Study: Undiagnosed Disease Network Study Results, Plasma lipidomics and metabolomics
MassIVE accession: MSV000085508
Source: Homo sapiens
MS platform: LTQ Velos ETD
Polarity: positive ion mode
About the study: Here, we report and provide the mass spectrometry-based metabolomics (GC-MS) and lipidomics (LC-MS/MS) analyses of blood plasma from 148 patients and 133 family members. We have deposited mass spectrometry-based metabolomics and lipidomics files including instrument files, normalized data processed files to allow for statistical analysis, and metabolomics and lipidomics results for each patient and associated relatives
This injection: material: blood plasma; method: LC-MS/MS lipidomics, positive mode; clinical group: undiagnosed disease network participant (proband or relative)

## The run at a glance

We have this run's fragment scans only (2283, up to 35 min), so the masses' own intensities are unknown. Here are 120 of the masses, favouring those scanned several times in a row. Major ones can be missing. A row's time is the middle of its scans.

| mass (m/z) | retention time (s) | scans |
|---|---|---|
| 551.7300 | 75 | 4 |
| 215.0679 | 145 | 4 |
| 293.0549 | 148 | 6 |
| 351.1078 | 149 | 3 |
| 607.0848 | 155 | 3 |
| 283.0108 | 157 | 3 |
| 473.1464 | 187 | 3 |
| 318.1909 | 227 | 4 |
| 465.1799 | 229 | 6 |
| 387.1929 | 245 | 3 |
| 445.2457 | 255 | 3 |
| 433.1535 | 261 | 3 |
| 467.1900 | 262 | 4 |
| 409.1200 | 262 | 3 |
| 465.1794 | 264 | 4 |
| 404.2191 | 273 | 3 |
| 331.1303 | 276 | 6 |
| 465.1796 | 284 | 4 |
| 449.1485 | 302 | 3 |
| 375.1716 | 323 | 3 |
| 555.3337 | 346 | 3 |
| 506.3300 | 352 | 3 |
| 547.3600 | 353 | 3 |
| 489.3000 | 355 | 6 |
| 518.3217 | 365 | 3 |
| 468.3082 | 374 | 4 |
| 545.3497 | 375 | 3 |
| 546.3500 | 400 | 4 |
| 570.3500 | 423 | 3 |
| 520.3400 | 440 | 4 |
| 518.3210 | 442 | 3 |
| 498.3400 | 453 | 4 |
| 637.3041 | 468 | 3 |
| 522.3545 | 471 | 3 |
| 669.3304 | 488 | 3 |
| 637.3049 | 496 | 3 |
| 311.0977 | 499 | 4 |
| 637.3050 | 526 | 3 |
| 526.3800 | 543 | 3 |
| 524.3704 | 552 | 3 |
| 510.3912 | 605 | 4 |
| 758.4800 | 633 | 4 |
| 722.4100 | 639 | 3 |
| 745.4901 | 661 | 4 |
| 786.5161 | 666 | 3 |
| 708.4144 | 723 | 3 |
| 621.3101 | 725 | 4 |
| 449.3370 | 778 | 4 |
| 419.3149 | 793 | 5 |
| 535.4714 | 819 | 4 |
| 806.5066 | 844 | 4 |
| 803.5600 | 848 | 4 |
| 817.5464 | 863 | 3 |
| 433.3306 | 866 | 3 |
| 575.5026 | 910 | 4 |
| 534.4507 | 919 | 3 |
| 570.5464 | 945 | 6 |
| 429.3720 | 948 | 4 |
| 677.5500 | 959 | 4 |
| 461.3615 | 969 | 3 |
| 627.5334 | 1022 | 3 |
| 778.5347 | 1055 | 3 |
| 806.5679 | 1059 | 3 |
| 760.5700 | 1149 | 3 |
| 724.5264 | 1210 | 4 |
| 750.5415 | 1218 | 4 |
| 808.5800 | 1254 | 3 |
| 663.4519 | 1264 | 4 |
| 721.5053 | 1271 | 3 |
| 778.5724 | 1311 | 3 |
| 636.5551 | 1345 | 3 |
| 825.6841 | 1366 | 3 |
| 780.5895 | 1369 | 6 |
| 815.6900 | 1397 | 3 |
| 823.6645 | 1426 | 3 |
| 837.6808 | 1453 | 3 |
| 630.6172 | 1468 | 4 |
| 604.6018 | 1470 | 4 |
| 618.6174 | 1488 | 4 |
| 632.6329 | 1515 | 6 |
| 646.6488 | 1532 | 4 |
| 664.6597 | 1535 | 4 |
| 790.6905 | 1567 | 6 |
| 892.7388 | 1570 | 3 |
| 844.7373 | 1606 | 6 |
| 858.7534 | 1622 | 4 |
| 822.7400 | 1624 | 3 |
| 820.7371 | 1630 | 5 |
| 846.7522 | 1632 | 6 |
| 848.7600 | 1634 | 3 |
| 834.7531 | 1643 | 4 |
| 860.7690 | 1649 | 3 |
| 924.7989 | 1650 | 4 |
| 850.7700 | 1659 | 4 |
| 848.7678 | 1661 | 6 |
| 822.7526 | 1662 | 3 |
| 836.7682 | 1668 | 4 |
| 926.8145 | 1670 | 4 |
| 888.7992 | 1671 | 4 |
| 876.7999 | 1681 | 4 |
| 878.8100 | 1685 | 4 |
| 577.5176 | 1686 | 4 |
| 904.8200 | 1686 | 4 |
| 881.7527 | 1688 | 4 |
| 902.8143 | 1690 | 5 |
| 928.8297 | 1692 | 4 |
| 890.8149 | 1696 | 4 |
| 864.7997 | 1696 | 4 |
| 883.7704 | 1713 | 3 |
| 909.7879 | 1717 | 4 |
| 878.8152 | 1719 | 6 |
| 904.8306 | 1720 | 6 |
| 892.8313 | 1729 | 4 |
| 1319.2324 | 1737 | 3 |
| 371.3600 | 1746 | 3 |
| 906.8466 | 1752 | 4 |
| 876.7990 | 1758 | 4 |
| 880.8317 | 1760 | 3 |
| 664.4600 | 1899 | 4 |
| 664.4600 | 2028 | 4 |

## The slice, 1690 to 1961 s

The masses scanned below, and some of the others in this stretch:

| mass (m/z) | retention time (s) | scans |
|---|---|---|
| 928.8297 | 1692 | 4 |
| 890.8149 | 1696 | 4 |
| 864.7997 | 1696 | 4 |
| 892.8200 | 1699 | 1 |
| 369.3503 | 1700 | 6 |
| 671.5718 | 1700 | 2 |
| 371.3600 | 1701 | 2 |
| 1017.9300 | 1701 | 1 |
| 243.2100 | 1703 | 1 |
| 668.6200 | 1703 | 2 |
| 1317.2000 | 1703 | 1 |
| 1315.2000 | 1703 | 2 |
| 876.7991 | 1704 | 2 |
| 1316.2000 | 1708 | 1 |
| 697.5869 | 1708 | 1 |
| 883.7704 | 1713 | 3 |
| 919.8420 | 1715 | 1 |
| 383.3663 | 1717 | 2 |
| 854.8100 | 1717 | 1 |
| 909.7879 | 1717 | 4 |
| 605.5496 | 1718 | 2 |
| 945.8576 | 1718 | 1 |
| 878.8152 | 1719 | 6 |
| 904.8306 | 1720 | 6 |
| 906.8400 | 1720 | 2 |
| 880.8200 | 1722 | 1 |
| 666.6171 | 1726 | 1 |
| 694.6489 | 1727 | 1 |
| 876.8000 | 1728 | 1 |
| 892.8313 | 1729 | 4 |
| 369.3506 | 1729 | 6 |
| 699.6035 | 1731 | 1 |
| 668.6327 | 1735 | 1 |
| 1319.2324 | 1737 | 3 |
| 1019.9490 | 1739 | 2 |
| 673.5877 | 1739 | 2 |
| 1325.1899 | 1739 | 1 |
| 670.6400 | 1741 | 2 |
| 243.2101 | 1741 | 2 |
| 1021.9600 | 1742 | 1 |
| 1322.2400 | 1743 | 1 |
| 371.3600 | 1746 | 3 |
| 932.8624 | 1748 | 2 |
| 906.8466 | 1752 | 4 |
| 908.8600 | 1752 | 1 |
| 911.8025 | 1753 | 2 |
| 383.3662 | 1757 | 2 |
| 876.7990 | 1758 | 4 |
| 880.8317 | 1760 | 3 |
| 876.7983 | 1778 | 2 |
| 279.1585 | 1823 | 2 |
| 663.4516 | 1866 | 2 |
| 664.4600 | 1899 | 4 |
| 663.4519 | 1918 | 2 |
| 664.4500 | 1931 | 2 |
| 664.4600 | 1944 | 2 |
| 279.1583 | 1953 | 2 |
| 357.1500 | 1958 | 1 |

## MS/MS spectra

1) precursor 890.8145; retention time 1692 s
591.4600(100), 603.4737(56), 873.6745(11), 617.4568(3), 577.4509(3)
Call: Ion formula C56H108NO6+; adduct and structure open. This scan alone may not settle the call. Much of the strong signal is not assigned to this ion.

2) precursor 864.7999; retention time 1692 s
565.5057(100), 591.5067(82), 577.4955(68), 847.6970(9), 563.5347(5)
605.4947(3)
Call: Ion formula C54H106NO6+; adduct and structure open. Much of the strong signal is not assigned to this ion.

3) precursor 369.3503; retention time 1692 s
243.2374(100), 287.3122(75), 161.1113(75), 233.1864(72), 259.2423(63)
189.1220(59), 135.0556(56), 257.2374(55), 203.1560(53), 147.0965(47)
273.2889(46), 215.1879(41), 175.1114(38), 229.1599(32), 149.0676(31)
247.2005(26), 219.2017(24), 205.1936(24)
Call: Ion formula C27H45+; adduct and structure open. This scan alone may not settle the call. Much of the strong signal is not assigned to this ion.

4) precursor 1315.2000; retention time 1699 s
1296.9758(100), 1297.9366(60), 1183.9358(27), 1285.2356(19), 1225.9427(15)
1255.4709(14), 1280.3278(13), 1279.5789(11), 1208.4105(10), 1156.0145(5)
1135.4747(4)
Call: Tentative composition C90H156NO4+. Another ion of the same compound would help confirm this. Much of the strong signal is not assigned to this ion.

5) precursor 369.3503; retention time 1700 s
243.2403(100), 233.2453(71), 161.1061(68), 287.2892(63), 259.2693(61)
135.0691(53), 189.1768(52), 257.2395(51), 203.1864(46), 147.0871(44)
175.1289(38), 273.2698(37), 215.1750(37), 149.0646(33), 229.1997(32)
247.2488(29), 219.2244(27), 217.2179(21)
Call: Ion formula C27H45+; adduct and structure open. This scan alone may not settle the call. Much of the strong signal is not assigned to this ion.

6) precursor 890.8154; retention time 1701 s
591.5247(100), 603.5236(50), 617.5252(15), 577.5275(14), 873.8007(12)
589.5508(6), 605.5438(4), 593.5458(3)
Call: Ion formula C56H108NO6+; adduct and structure open.

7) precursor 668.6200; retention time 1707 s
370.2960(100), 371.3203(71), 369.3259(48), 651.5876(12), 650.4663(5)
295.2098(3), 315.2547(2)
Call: Tentative composition C41H82NO5+. This scan alone may not settle the call.

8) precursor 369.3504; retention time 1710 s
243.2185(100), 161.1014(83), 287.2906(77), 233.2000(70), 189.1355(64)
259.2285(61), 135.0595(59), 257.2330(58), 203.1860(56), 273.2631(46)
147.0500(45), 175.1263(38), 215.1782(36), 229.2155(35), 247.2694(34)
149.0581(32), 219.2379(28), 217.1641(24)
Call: Tentative composition C27H45+. This scan alone may not settle the call. Much of the strong signal is not assigned to this ion.

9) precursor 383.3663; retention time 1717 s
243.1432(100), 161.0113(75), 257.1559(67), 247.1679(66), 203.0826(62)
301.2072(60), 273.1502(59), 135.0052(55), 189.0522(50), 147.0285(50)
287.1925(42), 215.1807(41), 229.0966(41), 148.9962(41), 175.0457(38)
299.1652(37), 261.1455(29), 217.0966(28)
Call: Ion formula C28H47+; adduct and structure open. This scan alone may not settle the call. Much of the strong signal is not assigned to this ion.

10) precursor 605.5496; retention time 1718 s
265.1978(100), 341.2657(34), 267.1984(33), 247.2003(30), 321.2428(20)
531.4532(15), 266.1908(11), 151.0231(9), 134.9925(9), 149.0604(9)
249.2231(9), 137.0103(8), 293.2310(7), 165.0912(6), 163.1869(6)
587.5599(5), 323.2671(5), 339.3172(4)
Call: Ion formula C39H73O4+; adduct and structure open. This scan alone may not settle the call.

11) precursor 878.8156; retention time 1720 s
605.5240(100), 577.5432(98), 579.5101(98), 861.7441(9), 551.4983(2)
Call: Ion formula C55H108NO6+; adduct and structure open. This scan alone may not settle the call. Much of the strong signal is not assigned to this ion.

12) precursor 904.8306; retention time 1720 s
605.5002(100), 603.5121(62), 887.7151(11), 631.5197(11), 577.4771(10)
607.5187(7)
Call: Ion formula C57H110NO6+; adduct and structure open. This scan alone may not settle the call.
Assigned peaks:
605.5002: C37H67NO5+•

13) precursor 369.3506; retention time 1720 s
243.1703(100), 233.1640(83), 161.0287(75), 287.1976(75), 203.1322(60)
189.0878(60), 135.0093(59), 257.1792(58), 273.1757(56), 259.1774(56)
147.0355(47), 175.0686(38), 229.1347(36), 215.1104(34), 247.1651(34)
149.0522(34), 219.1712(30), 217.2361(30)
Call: Ion formula C27H45+; adduct and structure open. This scan alone may not settle the call. Much of the strong signal is not assigned to this ion.

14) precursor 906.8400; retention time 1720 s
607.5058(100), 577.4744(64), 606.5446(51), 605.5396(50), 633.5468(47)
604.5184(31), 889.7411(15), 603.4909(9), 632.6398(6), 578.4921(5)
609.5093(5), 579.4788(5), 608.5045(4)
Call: Ion formula C57H110NO6+; adduct and structure open. What was isolated is the M+2 isotope of that ion.

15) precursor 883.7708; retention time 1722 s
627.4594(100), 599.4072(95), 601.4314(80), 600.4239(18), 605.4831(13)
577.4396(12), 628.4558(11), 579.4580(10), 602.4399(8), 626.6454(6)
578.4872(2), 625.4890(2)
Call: Tentative composition C55H104NaO6+. This scan alone may not settle the call. Much of the strong signal is not assigned to this ion.

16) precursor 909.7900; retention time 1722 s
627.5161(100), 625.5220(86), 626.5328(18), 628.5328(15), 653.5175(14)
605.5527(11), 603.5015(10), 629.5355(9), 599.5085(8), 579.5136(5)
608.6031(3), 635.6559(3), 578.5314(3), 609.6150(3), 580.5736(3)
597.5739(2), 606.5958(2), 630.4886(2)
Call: Ion formula C57H106NaO6+; adduct and structure open. This scan alone may not settle the call.

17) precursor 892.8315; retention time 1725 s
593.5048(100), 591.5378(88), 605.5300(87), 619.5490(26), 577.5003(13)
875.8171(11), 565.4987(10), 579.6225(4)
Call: Ion formula C56H110NO6+; adduct and structure open. This scan alone may not settle the call.

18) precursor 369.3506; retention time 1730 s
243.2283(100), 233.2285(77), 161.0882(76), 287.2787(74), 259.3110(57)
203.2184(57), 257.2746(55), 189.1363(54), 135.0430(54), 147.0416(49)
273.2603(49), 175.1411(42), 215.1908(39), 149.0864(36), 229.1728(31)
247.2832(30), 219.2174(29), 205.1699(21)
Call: Tentative composition C27H45+. This scan alone may not settle the call. Much of the strong signal is not assigned to this ion.

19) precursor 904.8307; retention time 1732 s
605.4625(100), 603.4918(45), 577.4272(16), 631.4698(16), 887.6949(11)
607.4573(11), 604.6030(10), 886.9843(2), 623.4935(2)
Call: Tentative composition C57H110NO6+. Much of the strong signal is not assigned to this ion.

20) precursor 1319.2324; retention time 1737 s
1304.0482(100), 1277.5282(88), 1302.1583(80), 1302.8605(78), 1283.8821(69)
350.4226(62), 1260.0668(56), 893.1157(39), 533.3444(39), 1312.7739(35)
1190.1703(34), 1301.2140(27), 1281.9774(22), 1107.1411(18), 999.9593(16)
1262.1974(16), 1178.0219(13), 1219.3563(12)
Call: Ion formula C90H160NO4+; adduct and structure open. Another ion of the same compound would help confirm this. Much of the strong signal is not assigned to this ion.

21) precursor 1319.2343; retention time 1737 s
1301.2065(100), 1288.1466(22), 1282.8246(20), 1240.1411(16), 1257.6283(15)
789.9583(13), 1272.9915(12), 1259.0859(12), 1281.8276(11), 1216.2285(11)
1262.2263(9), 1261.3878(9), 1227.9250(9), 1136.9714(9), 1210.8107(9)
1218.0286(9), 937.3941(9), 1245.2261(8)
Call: Ion formula C90H160NO4+; adduct and structure open. Another ion of the same compound would help confirm this.

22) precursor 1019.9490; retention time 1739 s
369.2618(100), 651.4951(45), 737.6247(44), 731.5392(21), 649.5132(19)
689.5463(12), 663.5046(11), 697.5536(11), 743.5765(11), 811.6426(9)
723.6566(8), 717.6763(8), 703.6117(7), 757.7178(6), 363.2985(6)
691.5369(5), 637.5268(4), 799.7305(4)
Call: Tentative composition C72H123O2+. This scan alone may not settle the call. Much of the strong signal is not assigned to this ion.

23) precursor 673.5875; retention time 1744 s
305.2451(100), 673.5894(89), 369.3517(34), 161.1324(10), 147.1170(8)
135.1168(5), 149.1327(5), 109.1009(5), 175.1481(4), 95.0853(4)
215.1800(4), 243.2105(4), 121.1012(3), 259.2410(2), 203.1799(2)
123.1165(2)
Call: C45H78NaO2+; most likely C45H78O2 as [M+Na]+. No structure assigned. Class: Steroids and steroid derivatives.
Assigned peaks:
109.1009: C8H13+
135.1168: C10H15+
147.1170: C11H15+
149.1327: C11H17+
161.1324: C12H17+
175.1481: C13H19+
305.2451: C18H34NaO2+
369.3517: C27H45+
673.5894: C45H78NaO2+ (precursor)

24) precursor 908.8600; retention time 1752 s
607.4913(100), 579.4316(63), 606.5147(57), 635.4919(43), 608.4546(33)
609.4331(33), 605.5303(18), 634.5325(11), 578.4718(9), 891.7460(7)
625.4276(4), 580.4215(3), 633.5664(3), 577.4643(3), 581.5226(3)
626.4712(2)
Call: Ion formula C57H114NO6+; adduct and structure open. This scan alone may not settle the call. Much of the strong signal is not assigned to this ion.

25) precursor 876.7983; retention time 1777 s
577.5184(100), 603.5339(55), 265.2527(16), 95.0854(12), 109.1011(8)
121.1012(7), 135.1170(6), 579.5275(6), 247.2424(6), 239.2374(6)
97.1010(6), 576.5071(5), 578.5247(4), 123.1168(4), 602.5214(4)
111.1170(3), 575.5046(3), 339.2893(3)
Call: [M+NH4]+ of TG 52:2, C55H102O6 (rule-based lipid annotation). Sum composition; the individual chains are not resolved.
Assigned peaks:
95.0854: C7H11+
97.1010: C7H13+
109.1011: C8H13+
121.1012: C9H13+
123.1168: C9H15+
135.1170: C10H15+
239.2374: C16H31O+
247.2424: C18H31+
265.2527: C18H33O+
577.5184: C37H69O4+
603.5339: C39H71O4+

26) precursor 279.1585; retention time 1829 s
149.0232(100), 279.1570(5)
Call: C16H23O4+; most likely C16H22O4 as [M+H]+. No structure assigned.
Assigned peaks:
149.0232: C8H5O3+
279.1570: C16H23O4+ (precursor)
Chance of each structure for C16H22O4 [M+H]+:
Dibutyl phthalate, CCCCOC(=O)c1ccccc1C(=O)OCCCC: 29%
Octyl hydrogen phthalate, CCCCCCCCOC(=O)c1ccccc1C(=O)O: 7%
Diisobutyl phthalate, CC(C)COC(=O)c1ccccc1C(=O)OCC(C)C: 6%
none of these: 58%

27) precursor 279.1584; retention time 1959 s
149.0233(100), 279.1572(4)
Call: C16H23O4+; most likely C16H22O4 as [M+H]+. No structure assigned. Class: Benzene and substituted derivatives.
Assigned peaks:
149.0233: C8H5O3+
279.1572: C16H23O4+ (precursor)
Chance of each structure for C16H22O4 [M+H]+:
Dibutyl phthalate, CCCCOC(=O)c1ccccc1C(=O)OCCCC: 29%
Diisobutyl phthalate, CC(C)COC(=O)c1ccccc1C(=O)OCC(C)C: 8%
Octyl hydrogen phthalate, CCCCCCCCOC(=O)c1ccccc1C(=O)O: 7%
none of these: 56%

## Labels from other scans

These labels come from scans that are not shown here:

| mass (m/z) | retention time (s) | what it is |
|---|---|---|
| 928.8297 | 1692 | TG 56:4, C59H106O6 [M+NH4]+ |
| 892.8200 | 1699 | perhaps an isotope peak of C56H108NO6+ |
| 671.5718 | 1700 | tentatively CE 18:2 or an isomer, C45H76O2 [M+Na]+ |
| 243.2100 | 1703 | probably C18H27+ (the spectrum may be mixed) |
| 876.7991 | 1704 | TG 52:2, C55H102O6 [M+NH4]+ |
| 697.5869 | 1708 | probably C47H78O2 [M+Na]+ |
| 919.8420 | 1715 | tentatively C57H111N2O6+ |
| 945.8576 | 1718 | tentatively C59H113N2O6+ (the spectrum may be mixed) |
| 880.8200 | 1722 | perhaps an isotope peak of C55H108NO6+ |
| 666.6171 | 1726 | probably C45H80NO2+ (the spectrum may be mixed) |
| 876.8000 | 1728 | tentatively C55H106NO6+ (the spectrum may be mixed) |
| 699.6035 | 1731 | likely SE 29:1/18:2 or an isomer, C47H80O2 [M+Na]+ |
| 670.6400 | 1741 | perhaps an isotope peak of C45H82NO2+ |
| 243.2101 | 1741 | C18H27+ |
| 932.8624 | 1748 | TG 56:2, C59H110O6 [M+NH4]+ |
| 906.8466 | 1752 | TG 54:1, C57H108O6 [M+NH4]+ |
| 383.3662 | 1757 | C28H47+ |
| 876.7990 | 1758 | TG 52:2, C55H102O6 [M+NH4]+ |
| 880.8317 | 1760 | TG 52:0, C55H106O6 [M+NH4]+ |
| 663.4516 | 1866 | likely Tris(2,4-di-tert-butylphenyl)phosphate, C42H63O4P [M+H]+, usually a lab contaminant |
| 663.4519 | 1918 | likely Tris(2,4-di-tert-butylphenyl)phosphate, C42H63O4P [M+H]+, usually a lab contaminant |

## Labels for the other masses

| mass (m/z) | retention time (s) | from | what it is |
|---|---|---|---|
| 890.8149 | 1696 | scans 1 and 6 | probably C56H108NO6+ (the spectrum may be mixed) |
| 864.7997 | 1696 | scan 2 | probably C54H106NO6+ (the spectrum may be mixed) |
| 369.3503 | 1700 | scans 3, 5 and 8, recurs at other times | probably C27H45+ (the spectrum may be mixed) (perhaps background, or a peak's tail) |
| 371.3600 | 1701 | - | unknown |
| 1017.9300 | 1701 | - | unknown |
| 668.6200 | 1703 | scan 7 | tentatively C41H82NO5+ |
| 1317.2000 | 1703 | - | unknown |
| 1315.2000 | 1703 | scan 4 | tentatively C90H156NO4+ (the spectrum may be mixed) |
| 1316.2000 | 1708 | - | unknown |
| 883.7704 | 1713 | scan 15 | tentatively C55H104NaO6+ (the spectrum may be mixed) |
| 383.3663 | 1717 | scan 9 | probably C28H47+ (the spectrum may be mixed) |
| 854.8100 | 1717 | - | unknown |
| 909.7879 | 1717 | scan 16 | probably C57H106NaO6+ |
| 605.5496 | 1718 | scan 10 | probably C39H73O4+ |
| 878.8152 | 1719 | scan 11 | probably C55H108NO6+ (the spectrum may be mixed) |
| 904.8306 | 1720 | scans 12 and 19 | probably C57H110NO6+ |
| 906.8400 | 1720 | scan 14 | perhaps an isotope peak of C57H110NO6+ |
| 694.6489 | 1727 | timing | probably [M+NH4]+ of the molecule that gives 699.6035 (likely SE 29:1/18:2 or an isomer) |
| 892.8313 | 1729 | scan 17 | probably C56H110NO6+ |
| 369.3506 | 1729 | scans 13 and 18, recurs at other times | probably C27H45+ (the spectrum may be mixed) (perhaps background, or a peak's tail) |
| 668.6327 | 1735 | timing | probably [M+NH4]+ of the molecule that gives 673.5877 (C45H78O2) |
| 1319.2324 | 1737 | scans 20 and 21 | probably C90H160NO4+ (the spectrum may be mixed) |
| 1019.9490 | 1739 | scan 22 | tentatively C72H123O2+ (the spectrum may be mixed) |
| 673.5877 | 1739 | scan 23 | probably C45H78O2 [M+Na]+ |
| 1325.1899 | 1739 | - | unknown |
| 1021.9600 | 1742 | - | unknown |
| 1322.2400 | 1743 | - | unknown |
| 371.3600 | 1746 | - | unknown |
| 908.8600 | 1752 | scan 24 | probably C57H114NO6+ (the spectrum may be mixed) |
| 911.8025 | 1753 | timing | probably [M+Na]+ of the molecule that gives 906.8466 (TG 54:1) |
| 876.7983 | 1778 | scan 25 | TG 52:2, C55H102O6 [M+NH4]+ |
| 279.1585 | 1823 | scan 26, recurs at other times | probably C16H22O4 [M+H]+ (perhaps background, or a peak's tail) |
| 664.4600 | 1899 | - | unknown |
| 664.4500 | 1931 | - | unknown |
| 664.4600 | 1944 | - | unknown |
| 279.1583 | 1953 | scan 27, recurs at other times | probably C16H22O4 [M+H]+ (perhaps background, or a peak's tail) |
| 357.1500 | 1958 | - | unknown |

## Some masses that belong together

- At 1731 s, 2 masses probably come from one molecule, likely SE 29:1/18:2 or an isomer (C47H80O2): 699.6035 [M+Na]+ and 694.6489 [M+NH4]+.
- At 1739 s, 2 masses probably come from one molecule, C45H78O2: 673.5877 [M+Na]+ and 668.6327 [M+NH4]+.
- At 1752 s, 2 masses probably come from one molecule, TG 54:1 (C57H108O6): 906.8466 [M+NH4]+ and 911.8025 [M+Na]+.